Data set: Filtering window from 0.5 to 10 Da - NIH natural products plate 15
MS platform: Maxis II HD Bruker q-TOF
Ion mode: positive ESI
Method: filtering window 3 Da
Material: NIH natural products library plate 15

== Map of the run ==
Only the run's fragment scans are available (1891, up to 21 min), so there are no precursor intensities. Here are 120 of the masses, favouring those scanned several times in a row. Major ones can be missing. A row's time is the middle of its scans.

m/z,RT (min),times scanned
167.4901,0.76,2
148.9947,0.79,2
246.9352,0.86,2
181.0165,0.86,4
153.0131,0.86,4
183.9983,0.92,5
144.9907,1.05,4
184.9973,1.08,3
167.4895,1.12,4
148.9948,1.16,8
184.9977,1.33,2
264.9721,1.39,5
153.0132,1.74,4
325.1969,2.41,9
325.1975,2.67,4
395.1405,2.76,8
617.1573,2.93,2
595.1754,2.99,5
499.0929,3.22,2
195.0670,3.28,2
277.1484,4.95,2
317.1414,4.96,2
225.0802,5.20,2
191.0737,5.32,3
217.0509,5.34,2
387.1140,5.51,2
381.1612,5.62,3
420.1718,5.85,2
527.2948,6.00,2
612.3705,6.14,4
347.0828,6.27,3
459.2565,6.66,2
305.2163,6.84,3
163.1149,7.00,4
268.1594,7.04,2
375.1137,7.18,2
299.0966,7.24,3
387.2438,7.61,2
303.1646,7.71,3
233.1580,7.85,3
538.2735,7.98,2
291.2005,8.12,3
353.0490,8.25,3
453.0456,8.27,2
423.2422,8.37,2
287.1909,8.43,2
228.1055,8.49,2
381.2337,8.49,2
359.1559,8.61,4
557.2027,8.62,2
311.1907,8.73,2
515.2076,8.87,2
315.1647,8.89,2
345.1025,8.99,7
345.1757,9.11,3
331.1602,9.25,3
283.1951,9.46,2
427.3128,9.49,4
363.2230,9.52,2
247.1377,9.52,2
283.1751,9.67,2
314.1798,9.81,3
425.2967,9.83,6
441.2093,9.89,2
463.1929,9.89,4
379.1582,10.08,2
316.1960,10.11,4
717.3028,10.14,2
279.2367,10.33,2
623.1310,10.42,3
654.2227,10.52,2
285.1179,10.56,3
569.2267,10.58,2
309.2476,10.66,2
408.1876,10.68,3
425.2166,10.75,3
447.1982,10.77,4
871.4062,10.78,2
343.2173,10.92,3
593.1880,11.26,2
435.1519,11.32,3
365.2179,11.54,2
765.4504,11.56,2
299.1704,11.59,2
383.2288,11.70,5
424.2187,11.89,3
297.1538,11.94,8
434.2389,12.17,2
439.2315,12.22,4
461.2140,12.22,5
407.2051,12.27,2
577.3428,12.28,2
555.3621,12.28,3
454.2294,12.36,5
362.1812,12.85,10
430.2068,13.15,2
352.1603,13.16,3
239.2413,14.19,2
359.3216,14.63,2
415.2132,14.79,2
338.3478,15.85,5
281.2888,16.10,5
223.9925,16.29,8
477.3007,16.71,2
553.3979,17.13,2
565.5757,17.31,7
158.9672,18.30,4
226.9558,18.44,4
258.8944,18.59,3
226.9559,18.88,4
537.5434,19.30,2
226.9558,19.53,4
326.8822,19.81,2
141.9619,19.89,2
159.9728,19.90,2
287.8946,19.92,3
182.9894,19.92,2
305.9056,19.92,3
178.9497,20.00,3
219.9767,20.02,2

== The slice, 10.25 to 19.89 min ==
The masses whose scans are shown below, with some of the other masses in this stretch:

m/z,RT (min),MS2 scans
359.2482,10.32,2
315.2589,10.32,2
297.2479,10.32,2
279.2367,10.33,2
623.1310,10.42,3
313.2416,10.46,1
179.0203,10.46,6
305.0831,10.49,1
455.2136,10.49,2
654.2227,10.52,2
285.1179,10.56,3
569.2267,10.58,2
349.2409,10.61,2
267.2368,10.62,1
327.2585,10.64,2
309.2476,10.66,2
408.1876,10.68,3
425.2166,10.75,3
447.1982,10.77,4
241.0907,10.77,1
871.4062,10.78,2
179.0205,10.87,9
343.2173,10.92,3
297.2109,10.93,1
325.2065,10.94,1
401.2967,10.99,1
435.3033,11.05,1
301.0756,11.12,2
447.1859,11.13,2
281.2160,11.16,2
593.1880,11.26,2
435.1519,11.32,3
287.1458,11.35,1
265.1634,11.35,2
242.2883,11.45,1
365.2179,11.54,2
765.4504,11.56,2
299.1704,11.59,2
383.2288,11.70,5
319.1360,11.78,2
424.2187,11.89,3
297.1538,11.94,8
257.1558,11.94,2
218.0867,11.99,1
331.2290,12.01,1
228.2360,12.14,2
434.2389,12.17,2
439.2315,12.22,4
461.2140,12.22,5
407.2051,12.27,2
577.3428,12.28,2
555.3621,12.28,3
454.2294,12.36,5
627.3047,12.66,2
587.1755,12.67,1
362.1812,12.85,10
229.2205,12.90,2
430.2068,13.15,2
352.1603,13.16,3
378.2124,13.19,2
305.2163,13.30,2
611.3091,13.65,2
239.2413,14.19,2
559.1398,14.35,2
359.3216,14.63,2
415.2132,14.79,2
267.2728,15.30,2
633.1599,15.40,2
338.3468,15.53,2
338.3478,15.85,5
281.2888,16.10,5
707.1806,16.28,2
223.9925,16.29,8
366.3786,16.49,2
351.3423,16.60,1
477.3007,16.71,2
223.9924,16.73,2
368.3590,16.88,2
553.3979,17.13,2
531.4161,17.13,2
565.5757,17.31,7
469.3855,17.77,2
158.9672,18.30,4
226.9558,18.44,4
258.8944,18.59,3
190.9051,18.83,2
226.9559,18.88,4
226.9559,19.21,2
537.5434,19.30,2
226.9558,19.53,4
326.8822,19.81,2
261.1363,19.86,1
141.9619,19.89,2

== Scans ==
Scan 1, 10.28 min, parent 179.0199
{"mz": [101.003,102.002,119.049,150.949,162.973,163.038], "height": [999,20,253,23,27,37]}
The ion is C4H12NaO2S2+.
Assigned peaks: 101.003: C2H6NaOS+ (loss of C2H6OS)

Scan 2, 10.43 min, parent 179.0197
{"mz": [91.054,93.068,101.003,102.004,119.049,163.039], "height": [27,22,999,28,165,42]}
The ion is C4H12NaO2S2+.
Assigned peaks: 101.003: C2H6NaOS+ (loss of C2H6OS)

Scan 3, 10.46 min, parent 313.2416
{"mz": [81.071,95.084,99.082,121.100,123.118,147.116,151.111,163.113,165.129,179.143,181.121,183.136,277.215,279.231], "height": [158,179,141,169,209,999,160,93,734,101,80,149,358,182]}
The ion is C18H33O4+.
Assigned peaks: 99.082: C6H11O+; 121.100: C9H13+; 123.118: C9H15+; 147.116: C11H15+; 163.113: C11H15O+; 165.129: C11H17O+; 179.143: C12H19O+; 277.215: C18H29O2+ (loss of 2 H2O)

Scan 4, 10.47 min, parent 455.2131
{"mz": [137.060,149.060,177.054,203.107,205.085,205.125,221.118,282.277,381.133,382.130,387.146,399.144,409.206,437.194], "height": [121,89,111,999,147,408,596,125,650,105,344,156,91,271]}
The ion is C26H31O7+. Likely class: Isoflavonoids.
Assigned peaks: 137.060: C8H9O2+; 149.060: C9H9O2+; 177.054: C10H9O3+; 203.107: C13H15O2+; 221.118: C13H17O3+; 381.133: C22H21O6+ (loss of C4H10O); 387.146: C21H23O7+ (loss of C5H8); 399.144: C22H23O7+ (loss of C4H8); 437.194: C26H29O6+ (loss of H2O)

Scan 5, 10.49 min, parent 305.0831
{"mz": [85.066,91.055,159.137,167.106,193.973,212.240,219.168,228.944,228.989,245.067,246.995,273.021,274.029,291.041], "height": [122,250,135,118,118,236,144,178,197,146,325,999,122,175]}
Fragments with one fitting formula: 91.055 C7H7+, 85.066 C5H9O+. Possible markers: 91.055 (benzyl or tropylium).

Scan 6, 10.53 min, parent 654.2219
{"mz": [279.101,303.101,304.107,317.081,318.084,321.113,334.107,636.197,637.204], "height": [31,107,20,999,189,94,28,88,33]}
Formula candidates: C37H38NO6P2+ 0.27.

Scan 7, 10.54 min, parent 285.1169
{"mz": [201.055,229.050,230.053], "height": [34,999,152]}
Ion formula probably C17H17O4+.
Chance of each structure for C17H16O4 [M+H]+: 6-methoxy-5-(3-methylbut-2-enyl)furo[2,3-h]chromen-2-one, COc1c(CC=C(C)C)c2ccc(=O)oc2c2ccoc12 9%; 4-methoxy-9-(3-methylbut-2-enyl)furo[3,2-g]chromen-7-one, COc1c2ccoc2c(CC=C(C)C)c2oc(=O)ccc12 8%; something else 83%
Assigned peaks: 229.050: C13H9O4+ (loss of C4H8)

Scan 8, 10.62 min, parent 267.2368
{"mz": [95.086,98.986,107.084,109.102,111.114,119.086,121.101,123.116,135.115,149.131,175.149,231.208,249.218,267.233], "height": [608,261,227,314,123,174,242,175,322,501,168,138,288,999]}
Unassigned.

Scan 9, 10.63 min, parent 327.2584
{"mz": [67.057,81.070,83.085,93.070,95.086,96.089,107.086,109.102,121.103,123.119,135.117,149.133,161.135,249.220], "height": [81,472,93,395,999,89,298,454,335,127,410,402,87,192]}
Fragments with one fitting formula: 149.133 C11H17+, 135.117 C10H15+, 121.103 C9H13+, 109.102 C8H13+, 107.086 C8H11+, 95.086 C7H11+, 93.070 C7H9+, 83.085 C6H11+, 81.070 C6H9+.

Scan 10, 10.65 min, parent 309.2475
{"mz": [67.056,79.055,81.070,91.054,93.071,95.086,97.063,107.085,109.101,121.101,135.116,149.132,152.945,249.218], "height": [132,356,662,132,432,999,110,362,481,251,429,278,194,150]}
The ion is C19H33O3+.
Assigned peaks: 79.055: C6H7+; 81.070: C6H9+; 91.054: C7H7+; 93.071: C7H9+; 95.086: C7H11+; 107.085: C8H11+; 109.101: C8H13+; 121.101: C9H13+; 135.116: C10H15+; 149.132: C11H17+

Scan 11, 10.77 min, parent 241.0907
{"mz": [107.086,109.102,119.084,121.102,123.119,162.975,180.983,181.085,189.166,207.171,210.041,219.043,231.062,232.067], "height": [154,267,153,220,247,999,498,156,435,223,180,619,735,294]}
Fragments with one fitting formula: 121.102 C9H13+, 109.102 C8H13+, 107.086 C8H11+.

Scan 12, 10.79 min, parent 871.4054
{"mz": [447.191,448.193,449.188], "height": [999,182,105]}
Ion formula probably C46H66Cl2NaO10+.

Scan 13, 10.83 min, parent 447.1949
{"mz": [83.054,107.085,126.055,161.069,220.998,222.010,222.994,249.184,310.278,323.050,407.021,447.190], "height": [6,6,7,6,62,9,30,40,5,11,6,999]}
Ion C23H33ClNaO5+, likely [M+Na]+ of C23H33ClO5; structure open. This scan alone may not settle the call.
Chance of each structure for C23H33ClO5 [M+Na]+: Chlorocylindrocarpol, CC(=CCc1c(O)c(Cl)c(C)c(C=O)c1O)CCC=C(C)CCC(O)C(C)(C)O 19%; Cc1c(Cl)c(O)c(CC2C(C)(O)CCC3C(C)(C)C(O)CCC23C)c(O)c1C=O 4%; something else 77%
Assigned peaks: 107.085: C8H11+; 220.998: C9H7ClNaO3+; 447.190: C23H33ClNaO5+ precursor

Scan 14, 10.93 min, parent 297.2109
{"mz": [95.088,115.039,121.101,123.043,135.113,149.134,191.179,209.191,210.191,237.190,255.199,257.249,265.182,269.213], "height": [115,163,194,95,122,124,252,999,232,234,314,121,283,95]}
Mass differences fit CH4O to 265.182, C2H2O to 255.199, C2H4O2 to 237.190. Fragments with one fitting formula: 149.134 C11H17+, 121.101 C9H13+.

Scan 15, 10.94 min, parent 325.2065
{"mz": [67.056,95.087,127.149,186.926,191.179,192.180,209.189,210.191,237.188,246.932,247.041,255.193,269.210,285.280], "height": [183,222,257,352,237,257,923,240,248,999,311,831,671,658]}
Fragments with one fitting formula: 127.149 C9H19+, 67.056 C5H7+.

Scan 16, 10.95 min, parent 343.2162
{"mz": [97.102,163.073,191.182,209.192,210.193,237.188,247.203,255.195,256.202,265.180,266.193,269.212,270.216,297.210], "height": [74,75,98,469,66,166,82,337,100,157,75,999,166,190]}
Mass differences fit CH2O2 to 297.210. Fragments with one fitting formula: 97.102 C7H13+.

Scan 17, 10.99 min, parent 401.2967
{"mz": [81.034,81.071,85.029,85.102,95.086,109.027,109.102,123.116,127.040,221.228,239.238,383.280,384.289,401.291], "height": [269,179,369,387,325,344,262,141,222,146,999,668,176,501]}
Fragments with one fitting formula: 109.102 C8H13+, 95.086 C7H11+, 85.102 C6H13+, 85.029 C4H5O2+.

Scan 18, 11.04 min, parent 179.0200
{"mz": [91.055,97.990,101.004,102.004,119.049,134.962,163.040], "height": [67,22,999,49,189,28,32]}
The ion is C4H12NaO2S2+.
Assigned peaks: 101.004: C2H6NaOS+ (loss of C2H6OS)

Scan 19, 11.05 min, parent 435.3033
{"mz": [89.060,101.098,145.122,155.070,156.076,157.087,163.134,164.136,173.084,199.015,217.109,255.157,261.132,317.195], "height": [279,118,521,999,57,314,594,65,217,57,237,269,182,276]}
Fragments with one fitting formula: 163.134 C8H19O3+, 89.060 C4H9O2+. Possible markers: 89.060 (polyethylene glycol unit).

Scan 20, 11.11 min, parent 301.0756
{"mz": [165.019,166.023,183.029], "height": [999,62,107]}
The ion is C16H13O6+.
Assigned peaks: 165.019: C8H5O4+; 183.029: C8H7O5+

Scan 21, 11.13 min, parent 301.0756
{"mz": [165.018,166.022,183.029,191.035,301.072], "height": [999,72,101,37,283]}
The ion is C16H13O6+.
Assigned peaks: 165.018: C8H5O4+; 183.029: C8H7O5+; 301.072: C16H13O6+ precursor

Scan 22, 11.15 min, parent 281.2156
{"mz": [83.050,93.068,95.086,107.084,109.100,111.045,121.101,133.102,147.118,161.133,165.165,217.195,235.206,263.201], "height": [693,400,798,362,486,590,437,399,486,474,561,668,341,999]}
Ion formula probably C17H29O3+.
Assigned peaks: 83.050: C5H7O+; 95.086: C7H11+; 109.100: C8H13+; 111.045: C6H7O2+; 121.101: C9H13+; 133.102: C10H13+; 147.118: C11H15+; 161.133: C12H17+; 165.165: C12H21+; 217.195: C16H25+ (loss of CH2O2 + H2O); 235.206: C16H27O+ (loss of CH2O2); 263.201: C17H27O2+ (loss of H2O)

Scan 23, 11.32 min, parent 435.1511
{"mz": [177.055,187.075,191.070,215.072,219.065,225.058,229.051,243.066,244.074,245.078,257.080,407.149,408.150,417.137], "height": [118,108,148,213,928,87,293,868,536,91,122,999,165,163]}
Level 4: C18H20ClFN8O2 | [M+H]+.
Assigned peaks: 177.055: C5H10ClN4O+; 219.065: C7H12ClN4O2+; 407.149: C17H21ClFN8O+ (loss of CO); 417.137: C18H19ClFN8O+ (loss of H2O)

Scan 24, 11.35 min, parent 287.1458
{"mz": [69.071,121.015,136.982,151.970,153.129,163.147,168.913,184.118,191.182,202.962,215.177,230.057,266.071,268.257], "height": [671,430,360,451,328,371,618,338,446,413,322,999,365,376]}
Fragments with one fitting formula: 153.129 C10H17O+, 69.071 C5H9+.

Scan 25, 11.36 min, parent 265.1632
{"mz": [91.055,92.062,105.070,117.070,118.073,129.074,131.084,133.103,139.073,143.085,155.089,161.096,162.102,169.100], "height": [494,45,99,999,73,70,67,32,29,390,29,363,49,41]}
Formula candidates: C16H25OS+ 0.44. Fragments with one fitting formula: 117.070 C9H9+, 105.070 C8H9+, 91.055 C7H7+. Possible markers: 91.055 (benzyl or tropylium).

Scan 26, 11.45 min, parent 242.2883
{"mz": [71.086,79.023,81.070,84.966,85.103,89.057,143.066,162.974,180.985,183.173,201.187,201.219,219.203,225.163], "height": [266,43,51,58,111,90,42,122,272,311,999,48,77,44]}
Unassigned.

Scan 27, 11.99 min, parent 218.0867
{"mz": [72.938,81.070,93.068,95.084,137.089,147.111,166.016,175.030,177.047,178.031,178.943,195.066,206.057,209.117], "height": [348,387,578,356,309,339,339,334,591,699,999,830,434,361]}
No annotation.

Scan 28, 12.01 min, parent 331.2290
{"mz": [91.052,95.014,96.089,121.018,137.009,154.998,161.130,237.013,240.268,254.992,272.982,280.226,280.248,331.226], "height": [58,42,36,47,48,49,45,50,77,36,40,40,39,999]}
Ion formula probably C21H31O3+.

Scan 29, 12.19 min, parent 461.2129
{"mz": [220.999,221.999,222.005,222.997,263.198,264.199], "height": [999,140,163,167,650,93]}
Ion C24H35ClNaO5+, likely [M+Na]+ of C24H35ClO5; structure open. Likely class: Prenol lipids.
Chance of each structure for C24H35ClO5 [M+Na]+: COC(C)(C)C(O)CCC(C)=CCCC(C)=CCc1c(O)c(Cl)c(C)c(C=O)c1O 23%; CC(=CCc1c(O)c(Cl)c(C)c(C=O)c1O)CCC=C(C)CCCC(O)C(C)(C)O (in silico) 12%; something else 65%
Assigned peaks: 263.198: C15H28NaO2+

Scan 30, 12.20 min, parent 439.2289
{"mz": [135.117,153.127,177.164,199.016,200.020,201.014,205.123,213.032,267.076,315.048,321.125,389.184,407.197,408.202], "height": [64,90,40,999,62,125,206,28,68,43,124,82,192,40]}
Elutes with scan 29, and the two masses fit one molecule, C24H35ClO5, as [M+Na]+ there and [M+H]+ here. Likely COC(C)(C)C(O)CCC(C)=CCCC(C)=CCc1c(O)c(Cl)c(C)c(C=O)c1O (C24H35ClO5, [M+H]+). Likely class: Prenol lipids. This scan alone may not settle the call.
Chance of each structure for C24H35ClO5 [M+H]+: COC(C)(C)C(O)CCC(C)=CCCC(C)=CCc1c(O)c(Cl)c(C)c(C=O)c1O 70%; something else 30%
Assigned peaks: 135.117: C10H15+; 153.127: C10H17O+; 177.164: C13H21+; 199.016: C9H8ClO3+ (*Cc1c(O)c(Cl)c(C)c(C=O)c1O); 205.123: C13H17O2+; 321.125: C18H22ClO3+ (*CC(C)=CCCC(C)=CCc1c(O)c(Cl)c(C)c(C=O)c1O); 407.197: C23H32ClO4+ (loss of CH4O)

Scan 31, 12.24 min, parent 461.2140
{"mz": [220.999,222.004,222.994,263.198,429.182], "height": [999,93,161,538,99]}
Elutes with scan 30, and together they fit one molecule, C24H35ClO5, as [M+H]+ there and [M+Na]+ here. So this ion is probably C24H35ClNaO5+.
Chance of each structure for C24H35ClO5 [M+Na]+: COC(C)(C)C(O)CCC(C)=CCCC(C)=CCc1c(O)c(Cl)c(C)c(C=O)c1O 23%; CC(=CCc1c(O)c(Cl)c(C)c(C=O)c1O)CCC=C(C)CCCC(O)C(C)(C)O (in silico) 12%; something else 65%
Assigned peaks: 263.198: C15H28NaO2+; 429.182: C23H31ClNaO4+ (loss of CH4O)

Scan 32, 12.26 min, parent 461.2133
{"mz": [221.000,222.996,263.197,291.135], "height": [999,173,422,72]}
Elutes with scan 30, and together they fit one molecule, C24H35ClO5, as [M+H]+ there and [M+Na]+ here. So this ion is probably C24H35ClNaO5+.
Chance of each structure for C24H35ClO5 [M+Na]+: COC(C)(C)C(O)CCC(C)=CCCC(C)=CCc1c(O)c(Cl)c(C)c(C=O)c1O 23%; CC(=CCc1c(O)c(Cl)c(C)c(C=O)c1O)CCC=C(C)CCCC(O)C(C)(C)O (in silico) 12%; something else 65%
Assigned peaks: 221.000: C11H6ClO3+; 263.197: C15H28NaO2+

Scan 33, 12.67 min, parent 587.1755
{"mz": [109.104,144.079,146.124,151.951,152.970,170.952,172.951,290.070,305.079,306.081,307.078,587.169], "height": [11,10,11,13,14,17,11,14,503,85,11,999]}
Ion formula probably C34H28NaO8+. This scan alone may not settle the call.
Assigned peaks: 305.079: C17H14NaO4+; 587.169: C34H28NaO8+ precursor

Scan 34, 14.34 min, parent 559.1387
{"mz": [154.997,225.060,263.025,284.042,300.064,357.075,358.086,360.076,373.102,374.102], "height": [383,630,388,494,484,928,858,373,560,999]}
Likely siloxane background ion. This scan alone may not settle the call.

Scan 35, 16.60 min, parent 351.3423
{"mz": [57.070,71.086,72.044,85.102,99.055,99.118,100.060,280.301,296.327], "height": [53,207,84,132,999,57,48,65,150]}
Fragments with one fitting formula: 99.055 C4H7N2O+, 85.102 C6H13+, 72.044 C3H6NO+, 71.086 C5H11+, 57.070 C4H9+.

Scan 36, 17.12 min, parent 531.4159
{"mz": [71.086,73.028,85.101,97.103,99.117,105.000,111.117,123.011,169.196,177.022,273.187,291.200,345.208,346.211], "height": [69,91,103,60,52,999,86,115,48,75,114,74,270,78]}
Ion C30H59O5S+, likely [M+H]+ of C30H58O5S; structure open. Likely class: Carboxylic acids and derivatives.
Chance of each structure for C30H58O5S [M+H]+: Didodecyl 3,3'-sulphinylbispropionate, CCCCCCCCCCCCOC(=O)CC[S+]([O-])CCC(=O)OCCCCCCCCCCCC 21%; CCCCCCCCCCCCOC(=O)CCSCCC(=O)OCCCCCCC(O)CCCCC 12%; something else 67%
Assigned peaks: 71.086: C5H11+; 73.028: C3H5O2+; 85.101: C6H13+; 99.117: C7H15+; 105.000: C3H5O2S+; 111.117: C8H15+; 123.011: C3H7O3S+; 169.196: C12H25+; 177.022: C6H9O4S+; 291.200: C15H31O3S+; 345.208: C18H33O4S+

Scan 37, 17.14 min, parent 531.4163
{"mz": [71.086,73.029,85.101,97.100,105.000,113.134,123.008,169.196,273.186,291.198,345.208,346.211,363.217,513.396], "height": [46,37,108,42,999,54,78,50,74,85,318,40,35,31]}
Ion C30H59O5S+, likely [M+H]+ of C30H58O5S; structure open. Likely class: Carboxylic acids and derivatives.
Chance of each structure for C30H58O5S [M+H]+: Didodecyl 3,3'-sulphinylbispropionate, CCCCCCCCCCCCOC(=O)CC[S+]([O-])CCC(=O)OCCCCCCCCCCCC 44%; CCCCCCCCCCCCOC(=O)CCSCCC(=O)OCCCCCCC(O)CCCCC 4%; CCCCCCCCCCCCOC(=O)CCSCC(O)C(=O)OCCCCCCCCCCCC 3%; CCCCCCCCCCCCOC(=O)CCSCCC(=O)OCCCCCCCCCCCCO (in silico) 3%; something else 46%
Assigned peaks: 71.086: C5H11+; 85.101: C6H13+; 97.100: C7H13+; 105.000: C3H5O2S+; 169.196: C12H25+; 273.186: C18H25O2+; 345.208: C18H33O4S+

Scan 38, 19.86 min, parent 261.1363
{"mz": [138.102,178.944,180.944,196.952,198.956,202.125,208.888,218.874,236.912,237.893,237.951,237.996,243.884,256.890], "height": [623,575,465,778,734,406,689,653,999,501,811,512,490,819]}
Unknown.

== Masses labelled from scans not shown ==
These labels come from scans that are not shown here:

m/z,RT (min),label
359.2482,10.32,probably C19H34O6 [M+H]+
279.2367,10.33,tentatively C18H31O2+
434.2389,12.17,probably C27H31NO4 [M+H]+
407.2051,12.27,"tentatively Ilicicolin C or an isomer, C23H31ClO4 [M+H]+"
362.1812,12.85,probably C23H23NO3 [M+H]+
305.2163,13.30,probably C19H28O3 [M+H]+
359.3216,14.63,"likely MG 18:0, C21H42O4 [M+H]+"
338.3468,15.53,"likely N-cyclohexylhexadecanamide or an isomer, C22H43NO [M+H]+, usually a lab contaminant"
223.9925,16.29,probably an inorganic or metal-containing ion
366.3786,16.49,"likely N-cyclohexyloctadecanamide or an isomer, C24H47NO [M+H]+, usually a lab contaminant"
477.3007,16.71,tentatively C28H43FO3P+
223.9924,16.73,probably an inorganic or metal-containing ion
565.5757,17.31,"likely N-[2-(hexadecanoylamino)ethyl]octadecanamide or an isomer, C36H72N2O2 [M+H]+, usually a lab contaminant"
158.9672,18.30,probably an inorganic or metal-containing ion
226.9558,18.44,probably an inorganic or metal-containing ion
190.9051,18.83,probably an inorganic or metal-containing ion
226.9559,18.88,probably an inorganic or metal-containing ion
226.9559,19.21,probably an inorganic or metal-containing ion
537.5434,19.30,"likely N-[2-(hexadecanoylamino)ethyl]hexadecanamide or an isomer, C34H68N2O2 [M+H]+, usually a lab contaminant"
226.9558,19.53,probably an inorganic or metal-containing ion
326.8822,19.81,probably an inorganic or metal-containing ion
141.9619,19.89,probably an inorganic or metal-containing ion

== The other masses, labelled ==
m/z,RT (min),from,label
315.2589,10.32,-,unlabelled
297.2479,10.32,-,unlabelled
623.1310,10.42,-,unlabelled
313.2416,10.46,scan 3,C18H33O4+
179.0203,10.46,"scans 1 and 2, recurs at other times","C4H12NaO2S2+ (perhaps background, or a peak's tail)"
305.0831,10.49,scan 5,unlabelled
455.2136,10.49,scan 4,C26H31O7+
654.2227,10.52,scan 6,unlabelled
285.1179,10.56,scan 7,tentatively C17H17O4+
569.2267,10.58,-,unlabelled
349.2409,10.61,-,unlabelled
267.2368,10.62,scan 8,unlabelled
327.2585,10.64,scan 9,unlabelled
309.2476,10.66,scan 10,C19H33O3+
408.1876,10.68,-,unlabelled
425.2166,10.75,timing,probably [M+H]+ of the molecule that gives 447.1982 (C23H33ClO5)
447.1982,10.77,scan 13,probably C23H33ClO5 [M+Na]+
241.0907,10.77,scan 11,unlabelled
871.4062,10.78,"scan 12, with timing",probably [2M+Na]+ of the molecule that gives 447.1982 (C23H33ClO5)
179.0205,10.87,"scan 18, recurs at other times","C4H12NaO2S2+ (perhaps background, or a peak's tail)"
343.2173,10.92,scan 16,unlabelled
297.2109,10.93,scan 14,unlabelled
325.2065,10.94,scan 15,unlabelled
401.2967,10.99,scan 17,unlabelled
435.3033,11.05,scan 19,unlabelled
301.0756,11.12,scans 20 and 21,C16H13O6+
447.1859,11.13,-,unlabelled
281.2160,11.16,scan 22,tentatively C17H29O3+
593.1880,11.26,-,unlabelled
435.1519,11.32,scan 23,probably C18H20ClFN8O2 [M+H]+
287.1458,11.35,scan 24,unlabelled
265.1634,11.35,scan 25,unlabelled
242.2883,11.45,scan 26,unlabelled
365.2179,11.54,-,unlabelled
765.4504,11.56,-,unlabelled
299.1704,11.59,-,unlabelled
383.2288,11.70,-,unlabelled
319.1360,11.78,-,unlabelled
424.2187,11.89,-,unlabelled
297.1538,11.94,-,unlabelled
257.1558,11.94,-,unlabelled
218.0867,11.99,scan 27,unlabelled
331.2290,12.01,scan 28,tentatively C21H31O3+
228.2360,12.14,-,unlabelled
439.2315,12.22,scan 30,"likely COC(C)(C)C(O)CCC(C)=CCCC(C)=CCc1c(O)c(Cl)c(C)c(C=O)c1O, C24H35ClO5 [M+H]+"
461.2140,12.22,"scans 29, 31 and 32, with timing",probably [M+Na]+ of the molecule that gives 439.2315 (C24H35ClO5)
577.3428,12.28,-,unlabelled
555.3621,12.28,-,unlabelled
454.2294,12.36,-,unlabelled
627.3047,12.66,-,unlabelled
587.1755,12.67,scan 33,tentatively C34H28NaO8+
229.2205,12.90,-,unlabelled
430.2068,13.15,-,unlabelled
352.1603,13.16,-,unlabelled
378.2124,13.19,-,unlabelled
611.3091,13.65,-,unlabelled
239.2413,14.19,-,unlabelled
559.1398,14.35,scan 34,probably a siloxane background ion
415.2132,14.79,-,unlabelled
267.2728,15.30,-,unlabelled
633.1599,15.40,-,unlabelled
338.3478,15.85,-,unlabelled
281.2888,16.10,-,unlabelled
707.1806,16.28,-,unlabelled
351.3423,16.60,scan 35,unlabelled
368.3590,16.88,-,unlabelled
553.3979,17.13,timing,probably [M+Na]+ of the molecule that gives 531.4161 (C30H58O5S)
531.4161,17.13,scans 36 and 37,probably C30H58O5S [M+H]+
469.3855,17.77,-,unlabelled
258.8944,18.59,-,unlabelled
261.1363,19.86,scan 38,unlabelled

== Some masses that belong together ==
- At 10.77 min, 3 masses probably come from one molecule, C23H33ClO5: 447.1982 [M+Na]+, 425.2166 [M+H]+ and 871.4062 [2M+Na]+.
- At 12.22 min, 2 masses probably come from one molecule, likely COC(C)(C)C(O)CCC(C)=CCCC(C)=CCc1c(O)c(Cl)c(C)c(C=O)c1O (C24H35ClO5): 439.2315 [M+H]+ and 461.2140 [M+Na]+.
- At 17.13 min, 2 masses probably come from one molecule, C30H58O5S: 531.4161 [M+H]+ and 553.3979 [M+Na]+.